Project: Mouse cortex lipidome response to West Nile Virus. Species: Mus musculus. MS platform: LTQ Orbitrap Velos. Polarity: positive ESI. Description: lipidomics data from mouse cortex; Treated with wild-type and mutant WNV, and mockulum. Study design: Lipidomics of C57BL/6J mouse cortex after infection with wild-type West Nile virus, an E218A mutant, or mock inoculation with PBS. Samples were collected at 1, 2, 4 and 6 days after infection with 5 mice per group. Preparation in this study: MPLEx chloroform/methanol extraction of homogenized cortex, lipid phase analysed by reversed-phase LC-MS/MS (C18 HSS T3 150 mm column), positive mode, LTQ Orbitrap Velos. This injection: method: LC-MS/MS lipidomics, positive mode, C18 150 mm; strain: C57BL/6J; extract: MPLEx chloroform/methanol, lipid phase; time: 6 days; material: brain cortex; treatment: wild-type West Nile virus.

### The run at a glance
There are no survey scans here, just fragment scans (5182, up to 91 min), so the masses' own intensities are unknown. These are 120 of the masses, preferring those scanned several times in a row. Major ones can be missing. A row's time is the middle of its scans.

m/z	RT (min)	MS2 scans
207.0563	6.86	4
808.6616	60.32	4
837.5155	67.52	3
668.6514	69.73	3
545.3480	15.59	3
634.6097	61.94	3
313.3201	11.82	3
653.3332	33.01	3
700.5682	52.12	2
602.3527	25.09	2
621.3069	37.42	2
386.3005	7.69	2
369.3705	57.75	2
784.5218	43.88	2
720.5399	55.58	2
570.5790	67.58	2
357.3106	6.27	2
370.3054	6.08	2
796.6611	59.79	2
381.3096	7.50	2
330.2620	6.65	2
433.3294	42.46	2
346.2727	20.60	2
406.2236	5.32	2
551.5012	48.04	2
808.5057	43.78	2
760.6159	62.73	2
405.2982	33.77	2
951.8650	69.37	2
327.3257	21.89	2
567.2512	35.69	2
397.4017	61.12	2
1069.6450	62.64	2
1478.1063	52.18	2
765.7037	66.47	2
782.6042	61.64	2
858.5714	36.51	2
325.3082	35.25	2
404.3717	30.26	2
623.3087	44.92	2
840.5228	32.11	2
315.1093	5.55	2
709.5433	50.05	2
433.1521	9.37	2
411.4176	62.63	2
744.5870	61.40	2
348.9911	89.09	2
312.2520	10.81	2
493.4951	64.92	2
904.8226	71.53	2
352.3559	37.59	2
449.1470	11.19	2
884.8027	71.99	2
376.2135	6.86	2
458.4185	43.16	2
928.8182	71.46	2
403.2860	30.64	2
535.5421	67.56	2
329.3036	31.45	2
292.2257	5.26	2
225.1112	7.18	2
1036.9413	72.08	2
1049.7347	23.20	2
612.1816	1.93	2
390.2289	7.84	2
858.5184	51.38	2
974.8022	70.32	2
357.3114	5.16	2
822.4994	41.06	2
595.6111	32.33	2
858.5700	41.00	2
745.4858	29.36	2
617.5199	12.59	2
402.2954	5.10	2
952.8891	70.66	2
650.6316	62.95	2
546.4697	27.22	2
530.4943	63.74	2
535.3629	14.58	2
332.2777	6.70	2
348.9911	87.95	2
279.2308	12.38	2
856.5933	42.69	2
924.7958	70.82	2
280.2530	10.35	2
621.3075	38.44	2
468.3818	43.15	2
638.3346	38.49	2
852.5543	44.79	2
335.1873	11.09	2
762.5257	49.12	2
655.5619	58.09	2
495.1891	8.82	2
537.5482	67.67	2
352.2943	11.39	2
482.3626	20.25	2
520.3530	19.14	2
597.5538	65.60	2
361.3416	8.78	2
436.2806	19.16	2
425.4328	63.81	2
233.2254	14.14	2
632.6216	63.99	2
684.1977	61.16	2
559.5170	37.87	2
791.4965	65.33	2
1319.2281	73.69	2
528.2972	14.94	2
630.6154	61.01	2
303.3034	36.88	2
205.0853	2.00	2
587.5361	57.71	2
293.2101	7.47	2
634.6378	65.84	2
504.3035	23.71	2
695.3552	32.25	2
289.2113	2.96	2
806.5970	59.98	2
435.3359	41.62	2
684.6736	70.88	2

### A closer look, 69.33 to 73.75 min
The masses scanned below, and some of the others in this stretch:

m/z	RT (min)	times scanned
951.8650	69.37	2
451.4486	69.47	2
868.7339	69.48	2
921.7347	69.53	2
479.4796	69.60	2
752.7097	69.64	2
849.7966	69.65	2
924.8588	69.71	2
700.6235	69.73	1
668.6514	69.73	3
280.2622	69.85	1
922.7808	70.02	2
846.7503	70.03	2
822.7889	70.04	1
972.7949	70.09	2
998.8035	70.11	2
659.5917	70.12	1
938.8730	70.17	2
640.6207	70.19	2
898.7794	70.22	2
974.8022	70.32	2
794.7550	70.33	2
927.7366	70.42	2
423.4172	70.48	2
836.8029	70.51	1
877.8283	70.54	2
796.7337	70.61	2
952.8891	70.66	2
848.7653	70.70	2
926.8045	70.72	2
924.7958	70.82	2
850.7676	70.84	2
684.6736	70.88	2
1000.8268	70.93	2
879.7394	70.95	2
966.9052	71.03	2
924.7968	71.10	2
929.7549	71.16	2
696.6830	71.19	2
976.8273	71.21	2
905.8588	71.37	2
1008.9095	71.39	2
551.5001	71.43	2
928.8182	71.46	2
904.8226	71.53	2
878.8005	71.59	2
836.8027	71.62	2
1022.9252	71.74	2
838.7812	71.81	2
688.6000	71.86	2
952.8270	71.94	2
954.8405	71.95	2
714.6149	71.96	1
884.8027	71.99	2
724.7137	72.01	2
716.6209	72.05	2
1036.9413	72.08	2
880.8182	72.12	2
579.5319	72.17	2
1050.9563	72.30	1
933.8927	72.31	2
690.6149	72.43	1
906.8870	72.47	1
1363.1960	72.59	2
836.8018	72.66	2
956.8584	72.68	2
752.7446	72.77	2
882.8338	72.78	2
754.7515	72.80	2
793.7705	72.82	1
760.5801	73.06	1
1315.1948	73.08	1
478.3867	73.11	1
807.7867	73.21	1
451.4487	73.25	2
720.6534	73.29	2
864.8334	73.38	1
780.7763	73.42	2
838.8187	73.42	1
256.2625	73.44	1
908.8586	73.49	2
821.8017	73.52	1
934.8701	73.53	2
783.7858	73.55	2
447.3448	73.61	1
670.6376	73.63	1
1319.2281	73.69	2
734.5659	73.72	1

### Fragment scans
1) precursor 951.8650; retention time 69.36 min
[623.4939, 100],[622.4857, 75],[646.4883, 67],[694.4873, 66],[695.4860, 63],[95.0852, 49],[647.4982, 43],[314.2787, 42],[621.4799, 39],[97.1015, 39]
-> Low-mass fragments fit 97.1015 C7H13+, 95.0852 C7H11+.

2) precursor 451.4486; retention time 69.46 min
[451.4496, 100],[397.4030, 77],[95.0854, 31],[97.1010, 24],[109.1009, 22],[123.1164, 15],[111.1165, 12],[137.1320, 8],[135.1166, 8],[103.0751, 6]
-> Formula candidates: C30H59O2+ 0.90. Assuming C30H59O2+: assigned ions: 397.4030 C26H53O2+, 137.1320 C10H17+, 135.1166 C10H15+, 123.1164 C9H15+, 111.1165 C8H15+, 109.1009 C8H13+, 103.0751 C5H11O2+, 97.1010 C7H13+, 95.0854 C7H11+.

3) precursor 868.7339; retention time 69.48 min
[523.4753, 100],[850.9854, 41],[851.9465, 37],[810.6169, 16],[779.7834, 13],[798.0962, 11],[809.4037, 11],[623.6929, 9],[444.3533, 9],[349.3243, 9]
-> Tentative composition C55H98NO6+.

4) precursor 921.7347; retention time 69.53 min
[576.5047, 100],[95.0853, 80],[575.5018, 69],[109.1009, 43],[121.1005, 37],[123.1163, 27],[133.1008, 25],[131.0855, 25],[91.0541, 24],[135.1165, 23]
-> Low-mass fragments fit 135.1165 C10H15+, 133.1008 C10H13+, 131.0855 C10H11+, 123.1163 C9H15+, 121.1005 C9H13+, 109.1009 C8H13+, 95.0853 C7H11+, 91.0541 C7H7+. Commonly read as 91.0541 (benzyl or tropylium), though other structures fit.

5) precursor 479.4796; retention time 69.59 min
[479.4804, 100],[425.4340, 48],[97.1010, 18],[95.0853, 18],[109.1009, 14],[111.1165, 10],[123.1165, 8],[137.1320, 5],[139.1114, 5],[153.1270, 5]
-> Tentative composition C32H63O2+.
Annotated peaks: 479.4804 = precursor; 425.4340 = C28H57O2+; 153.1270 = C10H17O+; 139.1114 = C9H15O+; 137.1320 = C10H17+; 123.1165 = C9H15+; 111.1165 = C8H15+; 109.1009 = C8H13+; 97.1010 = C7H13+; 95.0853 = C7H11+

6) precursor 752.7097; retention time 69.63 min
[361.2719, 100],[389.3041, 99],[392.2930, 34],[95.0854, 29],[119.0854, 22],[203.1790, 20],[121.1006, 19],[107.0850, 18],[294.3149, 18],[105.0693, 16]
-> Tentative composition C47H94NO5+.
Annotated peaks: 389.3041 = C25H41O3+; 361.2719 = C23H37O3+; 294.3149 = C20H40N+; 203.1790 = C15H23+; 121.1006 = C9H13+; 119.0854 = C9H11+; 107.0850 = C8H11+; 105.0693 = C8H9+; 95.0854 = C7H11+

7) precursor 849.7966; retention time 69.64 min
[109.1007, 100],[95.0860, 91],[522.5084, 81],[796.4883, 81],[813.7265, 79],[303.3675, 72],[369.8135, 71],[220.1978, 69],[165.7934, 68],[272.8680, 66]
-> Tentative composition C53H105N2O5+. This scan alone may not settle the call.

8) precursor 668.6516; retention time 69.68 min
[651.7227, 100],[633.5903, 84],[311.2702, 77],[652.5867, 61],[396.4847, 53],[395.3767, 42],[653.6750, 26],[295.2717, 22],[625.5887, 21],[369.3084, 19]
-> Ion formula C42H86NO4+; adduct and structure open. This scan alone may not settle the call. Much of the strong signal is not assigned to this ion.

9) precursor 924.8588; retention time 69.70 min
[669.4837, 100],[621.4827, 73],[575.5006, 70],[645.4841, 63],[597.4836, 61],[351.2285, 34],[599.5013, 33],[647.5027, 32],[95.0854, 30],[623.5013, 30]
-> Low-mass fragments fit 95.0854 C7H11+.

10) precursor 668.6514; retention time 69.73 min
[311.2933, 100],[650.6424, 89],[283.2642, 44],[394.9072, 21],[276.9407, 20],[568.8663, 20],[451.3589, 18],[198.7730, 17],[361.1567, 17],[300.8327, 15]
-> Ion C42H86NO4+, likely [M+H]+ of C42H85NO4; structure open. Class: Sphingolipids. This scan alone may not settle the call.
Annotated peaks: 650.6424 = C42H84NO3+; 311.2933 = C20H39O2+

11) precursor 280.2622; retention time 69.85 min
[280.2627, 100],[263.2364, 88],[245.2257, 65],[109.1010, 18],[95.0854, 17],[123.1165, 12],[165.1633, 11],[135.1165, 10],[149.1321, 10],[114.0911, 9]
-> Tentatively the lipid FA 18:2 amide (C18H33NO, [M+H]+).
Annotated peaks: 280.2627 = precursor; 263.2364 = C18H31O+; 245.2257 = C18H29+; 165.1633 = C12H21+; 149.1321 = C11H17+; 135.1165 = C10H15+; 123.1165 = C9H15+; 114.0911 = C6H12NO+; 109.1010 = C8H13+; 95.0854 = C7H11+

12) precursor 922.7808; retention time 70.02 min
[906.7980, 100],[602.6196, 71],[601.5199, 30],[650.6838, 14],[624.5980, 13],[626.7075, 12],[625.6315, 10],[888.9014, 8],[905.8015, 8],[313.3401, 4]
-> Tentative composition C59H104NO6+.

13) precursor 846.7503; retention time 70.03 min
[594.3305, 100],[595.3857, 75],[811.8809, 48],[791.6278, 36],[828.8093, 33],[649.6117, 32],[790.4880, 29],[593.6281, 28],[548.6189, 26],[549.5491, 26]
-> Tentative composition C53H100NO6+.

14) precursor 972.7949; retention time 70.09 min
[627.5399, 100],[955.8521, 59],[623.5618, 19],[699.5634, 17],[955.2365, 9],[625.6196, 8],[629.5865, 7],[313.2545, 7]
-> Tentative composition C63H106NO6+. Class: Glycerolipids.
Annotated peaks: 629.5865 = C42H77O3+

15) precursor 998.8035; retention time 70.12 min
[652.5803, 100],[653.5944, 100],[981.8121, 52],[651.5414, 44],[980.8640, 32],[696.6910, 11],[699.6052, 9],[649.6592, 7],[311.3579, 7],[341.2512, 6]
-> Tentative composition C65H106NO6+. What was isolated is the M+2 isotope of that ion.

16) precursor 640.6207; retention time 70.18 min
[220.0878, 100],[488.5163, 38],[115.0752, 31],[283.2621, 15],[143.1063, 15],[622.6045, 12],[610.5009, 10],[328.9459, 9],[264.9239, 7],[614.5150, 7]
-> Tentative composition C40H82NO4+.

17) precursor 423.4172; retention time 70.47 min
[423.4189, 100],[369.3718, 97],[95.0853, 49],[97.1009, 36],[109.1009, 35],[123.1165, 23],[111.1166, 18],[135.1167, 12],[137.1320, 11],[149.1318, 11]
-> Formula candidates: C28H55O2+ 0.89. The first would be C28H54O2 as [M+H]+. Assuming C28H55O2+: fragment formulas: 369.3718 C24H49O2+, 149.1318 C11H17+, 137.1320 C10H17+, 135.1167 C10H15+, 123.1165 C9H15+, 111.1166 C8H15+, 109.1009 C8H13+, 97.1009 C7H13+, 95.0853 C7H11+.

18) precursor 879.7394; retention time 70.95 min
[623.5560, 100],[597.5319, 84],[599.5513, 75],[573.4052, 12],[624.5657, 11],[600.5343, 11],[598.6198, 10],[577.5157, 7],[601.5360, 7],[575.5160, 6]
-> Tentative composition C57H99O6+. This scan alone may not settle the call.

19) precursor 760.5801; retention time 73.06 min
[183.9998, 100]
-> Tentatively the lipid PC 34:1 (C42H82NO8P, [M+H]+).
Annotated peaks: 183.9998 = C3H7NO6P+

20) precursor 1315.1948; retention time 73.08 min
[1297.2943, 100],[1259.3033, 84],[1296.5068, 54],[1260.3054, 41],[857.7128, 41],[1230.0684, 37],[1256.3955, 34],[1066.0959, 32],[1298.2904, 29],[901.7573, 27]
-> Tentative composition C90H156NO4+. Another ion of the same compound would help confirm this.

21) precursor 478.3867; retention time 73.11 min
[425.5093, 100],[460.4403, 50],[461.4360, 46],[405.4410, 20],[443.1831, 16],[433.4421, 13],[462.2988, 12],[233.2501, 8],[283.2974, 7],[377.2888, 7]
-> Tentative composition C29H52NO4+. Much of the strong signal is not assigned to this ion.

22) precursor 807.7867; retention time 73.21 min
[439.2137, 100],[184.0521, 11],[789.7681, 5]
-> Tentative composition C51H103N2O4+. Another ion of the same compound would help confirm this.

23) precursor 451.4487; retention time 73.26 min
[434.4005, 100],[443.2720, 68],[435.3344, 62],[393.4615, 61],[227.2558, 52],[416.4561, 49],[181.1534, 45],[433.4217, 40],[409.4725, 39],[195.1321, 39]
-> Tentative composition C30H59O2+. This scan alone may not settle the call.

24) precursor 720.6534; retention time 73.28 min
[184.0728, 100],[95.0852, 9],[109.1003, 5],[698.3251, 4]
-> Low-mass fragments fit 109.1003 C8H13+, 95.0852 C7H11+.

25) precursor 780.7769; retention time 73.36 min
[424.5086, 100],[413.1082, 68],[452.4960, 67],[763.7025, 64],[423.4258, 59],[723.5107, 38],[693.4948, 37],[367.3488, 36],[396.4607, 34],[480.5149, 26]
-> Tentative composition C50H102NO4+. This scan alone may not settle the call. Much of the strong signal is not assigned to this ion.

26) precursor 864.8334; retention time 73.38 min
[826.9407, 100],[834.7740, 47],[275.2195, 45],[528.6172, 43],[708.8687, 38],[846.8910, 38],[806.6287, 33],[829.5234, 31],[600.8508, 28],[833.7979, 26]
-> Tentative composition C55H110NO5+.

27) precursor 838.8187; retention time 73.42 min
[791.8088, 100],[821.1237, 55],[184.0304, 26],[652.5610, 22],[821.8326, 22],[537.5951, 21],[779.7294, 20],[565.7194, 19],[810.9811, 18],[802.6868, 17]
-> Tentative composition C53H108NO5+.

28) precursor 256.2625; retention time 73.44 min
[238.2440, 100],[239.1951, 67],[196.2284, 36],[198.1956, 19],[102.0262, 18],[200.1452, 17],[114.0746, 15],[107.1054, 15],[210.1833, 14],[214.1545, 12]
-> Tentative composition C16H34NO+. This scan alone may not settle the call.

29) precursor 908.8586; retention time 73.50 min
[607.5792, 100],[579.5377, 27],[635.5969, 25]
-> Ion formula C57H114NO6+; adduct and structure open.

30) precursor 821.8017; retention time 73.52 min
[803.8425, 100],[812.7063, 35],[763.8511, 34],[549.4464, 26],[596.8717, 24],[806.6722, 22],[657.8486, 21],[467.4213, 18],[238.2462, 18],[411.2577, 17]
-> Tentative composition C52H105N2O4+. Another ion of the same compound would help confirm this.

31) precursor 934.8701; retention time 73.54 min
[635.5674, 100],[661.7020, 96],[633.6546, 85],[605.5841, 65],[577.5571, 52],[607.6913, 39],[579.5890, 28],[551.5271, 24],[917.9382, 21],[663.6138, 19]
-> Tentative composition C59H116NO6+. This scan alone may not settle the call.

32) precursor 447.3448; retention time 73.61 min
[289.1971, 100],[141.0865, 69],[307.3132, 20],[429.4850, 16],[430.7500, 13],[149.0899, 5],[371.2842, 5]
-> Tentative composition C28H47O4+. Much of the strong signal is not assigned to this ion.

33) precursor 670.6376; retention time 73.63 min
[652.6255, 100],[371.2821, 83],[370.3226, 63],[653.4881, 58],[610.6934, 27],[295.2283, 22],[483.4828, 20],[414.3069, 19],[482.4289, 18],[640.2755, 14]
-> Tentative composition C45H82NO2+. What was isolated is the M+2 isotope of that ion.

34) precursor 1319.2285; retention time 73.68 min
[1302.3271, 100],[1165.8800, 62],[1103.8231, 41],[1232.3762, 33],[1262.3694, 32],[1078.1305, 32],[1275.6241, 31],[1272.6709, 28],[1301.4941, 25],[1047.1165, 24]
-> Tentative composition C90H160NO4+. Another ion of the same compound would help confirm this. Much of the strong signal is not assigned to this ion.

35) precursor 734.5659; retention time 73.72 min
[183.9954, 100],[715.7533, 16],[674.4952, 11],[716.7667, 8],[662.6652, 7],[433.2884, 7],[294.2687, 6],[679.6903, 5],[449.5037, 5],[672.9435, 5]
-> Ion formula C40H81NO8P+; adduct and structure open. This scan alone may not settle the call.

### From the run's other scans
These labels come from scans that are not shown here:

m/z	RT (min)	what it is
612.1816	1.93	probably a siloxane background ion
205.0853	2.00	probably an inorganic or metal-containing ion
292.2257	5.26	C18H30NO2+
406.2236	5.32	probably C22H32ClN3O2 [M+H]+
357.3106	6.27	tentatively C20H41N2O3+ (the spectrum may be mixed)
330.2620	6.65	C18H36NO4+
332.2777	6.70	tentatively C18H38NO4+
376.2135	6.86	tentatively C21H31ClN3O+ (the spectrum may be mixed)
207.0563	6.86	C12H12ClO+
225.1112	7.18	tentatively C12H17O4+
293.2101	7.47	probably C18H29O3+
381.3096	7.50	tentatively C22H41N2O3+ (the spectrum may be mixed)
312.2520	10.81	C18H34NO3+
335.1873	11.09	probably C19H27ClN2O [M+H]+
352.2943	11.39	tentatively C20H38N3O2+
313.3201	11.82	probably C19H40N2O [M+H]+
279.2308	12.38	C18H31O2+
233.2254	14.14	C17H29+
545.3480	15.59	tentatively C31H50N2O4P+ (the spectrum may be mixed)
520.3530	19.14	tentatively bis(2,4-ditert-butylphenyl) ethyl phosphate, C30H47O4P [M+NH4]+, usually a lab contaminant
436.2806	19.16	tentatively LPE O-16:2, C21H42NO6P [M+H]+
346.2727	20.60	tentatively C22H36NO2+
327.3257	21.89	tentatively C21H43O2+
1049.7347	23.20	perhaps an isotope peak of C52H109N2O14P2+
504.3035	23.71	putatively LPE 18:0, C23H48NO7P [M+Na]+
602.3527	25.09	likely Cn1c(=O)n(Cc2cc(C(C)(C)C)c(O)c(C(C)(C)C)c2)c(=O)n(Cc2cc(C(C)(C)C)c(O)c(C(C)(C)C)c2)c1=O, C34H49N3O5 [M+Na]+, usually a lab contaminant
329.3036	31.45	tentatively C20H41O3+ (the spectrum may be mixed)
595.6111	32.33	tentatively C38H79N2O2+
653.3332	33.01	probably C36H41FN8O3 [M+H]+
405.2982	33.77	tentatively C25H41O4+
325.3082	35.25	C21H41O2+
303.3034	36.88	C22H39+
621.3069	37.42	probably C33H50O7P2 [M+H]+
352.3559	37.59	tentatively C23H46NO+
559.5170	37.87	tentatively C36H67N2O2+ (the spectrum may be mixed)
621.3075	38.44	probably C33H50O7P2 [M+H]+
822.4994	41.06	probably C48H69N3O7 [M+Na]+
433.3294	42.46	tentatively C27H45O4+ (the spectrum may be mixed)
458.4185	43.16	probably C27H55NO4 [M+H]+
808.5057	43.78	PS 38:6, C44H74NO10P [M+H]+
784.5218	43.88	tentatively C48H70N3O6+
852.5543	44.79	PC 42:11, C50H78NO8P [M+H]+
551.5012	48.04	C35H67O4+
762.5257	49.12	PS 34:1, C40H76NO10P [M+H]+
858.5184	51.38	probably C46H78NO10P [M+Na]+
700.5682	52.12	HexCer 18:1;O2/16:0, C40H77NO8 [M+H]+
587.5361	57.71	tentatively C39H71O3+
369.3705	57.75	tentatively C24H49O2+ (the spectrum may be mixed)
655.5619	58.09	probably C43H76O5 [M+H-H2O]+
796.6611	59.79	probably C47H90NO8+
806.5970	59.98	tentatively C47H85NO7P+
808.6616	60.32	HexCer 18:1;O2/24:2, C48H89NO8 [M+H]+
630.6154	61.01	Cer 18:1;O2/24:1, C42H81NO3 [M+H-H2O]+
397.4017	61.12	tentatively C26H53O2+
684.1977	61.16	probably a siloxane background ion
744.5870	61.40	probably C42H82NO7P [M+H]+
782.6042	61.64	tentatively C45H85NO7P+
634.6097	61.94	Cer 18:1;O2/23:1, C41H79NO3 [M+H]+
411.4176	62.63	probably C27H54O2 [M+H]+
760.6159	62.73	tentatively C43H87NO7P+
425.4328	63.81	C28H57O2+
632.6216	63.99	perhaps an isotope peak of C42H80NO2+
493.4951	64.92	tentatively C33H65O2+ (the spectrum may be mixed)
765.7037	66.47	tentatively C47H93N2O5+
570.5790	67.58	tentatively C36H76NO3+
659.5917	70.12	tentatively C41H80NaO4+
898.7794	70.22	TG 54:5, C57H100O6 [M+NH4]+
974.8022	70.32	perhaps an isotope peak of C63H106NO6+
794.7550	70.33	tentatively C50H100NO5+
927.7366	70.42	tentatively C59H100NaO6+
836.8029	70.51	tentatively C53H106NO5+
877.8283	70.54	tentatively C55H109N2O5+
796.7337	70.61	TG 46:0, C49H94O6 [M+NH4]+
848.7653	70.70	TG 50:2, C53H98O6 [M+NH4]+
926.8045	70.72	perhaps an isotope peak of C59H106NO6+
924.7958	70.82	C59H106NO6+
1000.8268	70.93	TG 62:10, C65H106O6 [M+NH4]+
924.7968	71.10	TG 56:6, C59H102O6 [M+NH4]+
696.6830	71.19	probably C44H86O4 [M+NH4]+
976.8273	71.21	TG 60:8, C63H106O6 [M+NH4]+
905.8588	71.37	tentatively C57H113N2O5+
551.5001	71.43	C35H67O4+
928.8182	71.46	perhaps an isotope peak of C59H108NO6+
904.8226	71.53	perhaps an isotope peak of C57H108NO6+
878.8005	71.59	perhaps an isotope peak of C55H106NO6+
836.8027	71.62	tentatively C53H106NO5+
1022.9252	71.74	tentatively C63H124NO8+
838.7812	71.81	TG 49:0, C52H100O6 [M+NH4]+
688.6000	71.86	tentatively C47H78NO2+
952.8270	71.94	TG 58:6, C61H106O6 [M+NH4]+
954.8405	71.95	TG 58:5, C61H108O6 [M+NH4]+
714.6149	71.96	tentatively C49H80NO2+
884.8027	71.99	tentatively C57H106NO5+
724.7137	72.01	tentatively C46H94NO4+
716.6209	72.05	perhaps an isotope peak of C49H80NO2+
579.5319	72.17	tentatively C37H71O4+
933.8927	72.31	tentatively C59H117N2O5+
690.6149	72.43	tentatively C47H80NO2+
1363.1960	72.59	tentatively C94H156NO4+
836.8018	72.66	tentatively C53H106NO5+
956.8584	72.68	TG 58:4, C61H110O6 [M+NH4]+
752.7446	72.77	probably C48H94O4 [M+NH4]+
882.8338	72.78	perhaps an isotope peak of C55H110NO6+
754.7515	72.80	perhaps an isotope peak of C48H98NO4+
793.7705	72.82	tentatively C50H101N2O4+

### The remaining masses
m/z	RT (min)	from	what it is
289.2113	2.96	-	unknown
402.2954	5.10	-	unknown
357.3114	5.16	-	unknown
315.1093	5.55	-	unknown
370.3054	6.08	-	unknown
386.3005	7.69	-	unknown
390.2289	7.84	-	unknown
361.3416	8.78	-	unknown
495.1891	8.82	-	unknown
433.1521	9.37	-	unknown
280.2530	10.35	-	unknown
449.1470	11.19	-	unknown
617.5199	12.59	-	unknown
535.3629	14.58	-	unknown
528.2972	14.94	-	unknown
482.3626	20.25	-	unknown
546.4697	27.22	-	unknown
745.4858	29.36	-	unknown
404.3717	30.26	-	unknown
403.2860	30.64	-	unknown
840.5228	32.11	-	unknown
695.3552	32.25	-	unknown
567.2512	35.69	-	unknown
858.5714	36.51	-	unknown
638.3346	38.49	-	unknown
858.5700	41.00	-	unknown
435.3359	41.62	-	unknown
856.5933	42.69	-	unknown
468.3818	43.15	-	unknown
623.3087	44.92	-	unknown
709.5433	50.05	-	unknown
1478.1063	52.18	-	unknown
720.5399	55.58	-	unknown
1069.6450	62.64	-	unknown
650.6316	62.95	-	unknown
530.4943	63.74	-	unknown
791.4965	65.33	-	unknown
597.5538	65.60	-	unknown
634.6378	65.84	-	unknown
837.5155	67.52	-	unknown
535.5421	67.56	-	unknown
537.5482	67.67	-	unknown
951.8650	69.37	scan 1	unknown
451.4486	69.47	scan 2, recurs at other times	unknown (perhaps background, or a peak's tail)
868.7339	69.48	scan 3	tentatively C55H98NO6+
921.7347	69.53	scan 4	unknown
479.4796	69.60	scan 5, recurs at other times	tentatively C32H63O2+ (perhaps background, or a peak's tail)
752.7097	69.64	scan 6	tentatively C47H94NO5+
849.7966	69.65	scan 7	tentatively C53H105N2O5+
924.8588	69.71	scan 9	unknown
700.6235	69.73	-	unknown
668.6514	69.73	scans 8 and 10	probably C42H85NO4 [M+H]+
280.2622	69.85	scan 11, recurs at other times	tentatively FA 18:2 amide, C18H33NO [M+H]+ (perhaps background, or a peak's tail)
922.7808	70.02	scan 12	tentatively C59H104NO6+
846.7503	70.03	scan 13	tentatively C53H100NO6+
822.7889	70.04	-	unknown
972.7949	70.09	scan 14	tentatively C63H106NO6+
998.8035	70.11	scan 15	perhaps an isotope peak of C65H106NO6+
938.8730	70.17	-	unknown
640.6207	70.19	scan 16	tentatively C40H82NO4+
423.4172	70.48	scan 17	unknown
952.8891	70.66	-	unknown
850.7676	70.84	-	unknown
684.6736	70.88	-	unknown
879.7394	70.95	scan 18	tentatively C57H99O6+
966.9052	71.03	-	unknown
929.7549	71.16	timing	probably [M+Na]+ of the molecule that gives 924.7968 (TG 56:6)
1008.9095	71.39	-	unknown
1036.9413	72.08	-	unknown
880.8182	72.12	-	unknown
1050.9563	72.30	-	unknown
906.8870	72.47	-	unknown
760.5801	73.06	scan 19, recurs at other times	tentatively PC 34:1, C42H82NO8P [M+H]+ (perhaps background, or a peak's tail)
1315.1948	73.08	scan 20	tentatively C90H156NO4+
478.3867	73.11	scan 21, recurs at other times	tentatively C29H52NO4+ (the spectrum may be mixed) (perhaps background, or a peak's tail)
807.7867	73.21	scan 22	tentatively C51H103N2O4+
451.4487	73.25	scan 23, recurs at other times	tentatively C30H59O2+ (perhaps background, or a peak's tail)
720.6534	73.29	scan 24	unknown
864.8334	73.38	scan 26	tentatively C55H110NO5+
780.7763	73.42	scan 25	tentatively C50H102NO4+ (the spectrum may be mixed)
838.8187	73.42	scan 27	tentatively C53H108NO5+
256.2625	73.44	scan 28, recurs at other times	tentatively C16H34NO+ (perhaps background, or a peak's tail)
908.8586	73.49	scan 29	probably C57H114NO6+
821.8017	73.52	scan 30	tentatively C52H105N2O4+
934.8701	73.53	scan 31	tentatively C59H116NO6+
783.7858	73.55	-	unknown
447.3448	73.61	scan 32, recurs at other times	tentatively C28H47O4+ (the spectrum may be mixed) (perhaps background, or a peak's tail)
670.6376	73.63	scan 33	perhaps an isotope peak of C45H82NO2+
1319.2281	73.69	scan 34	tentatively C90H160NO4+ (the spectrum may be mixed)
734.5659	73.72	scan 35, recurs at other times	probably C40H81NO8P+ (perhaps background, or a peak's tail)
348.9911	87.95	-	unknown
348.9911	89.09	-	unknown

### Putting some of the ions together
- At 71.10 min, 2 masses probably come from one molecule, TG 56:6 (C59H102O6): 924.7968 [M+NH4]+ and 929.7549 [M+Na]+.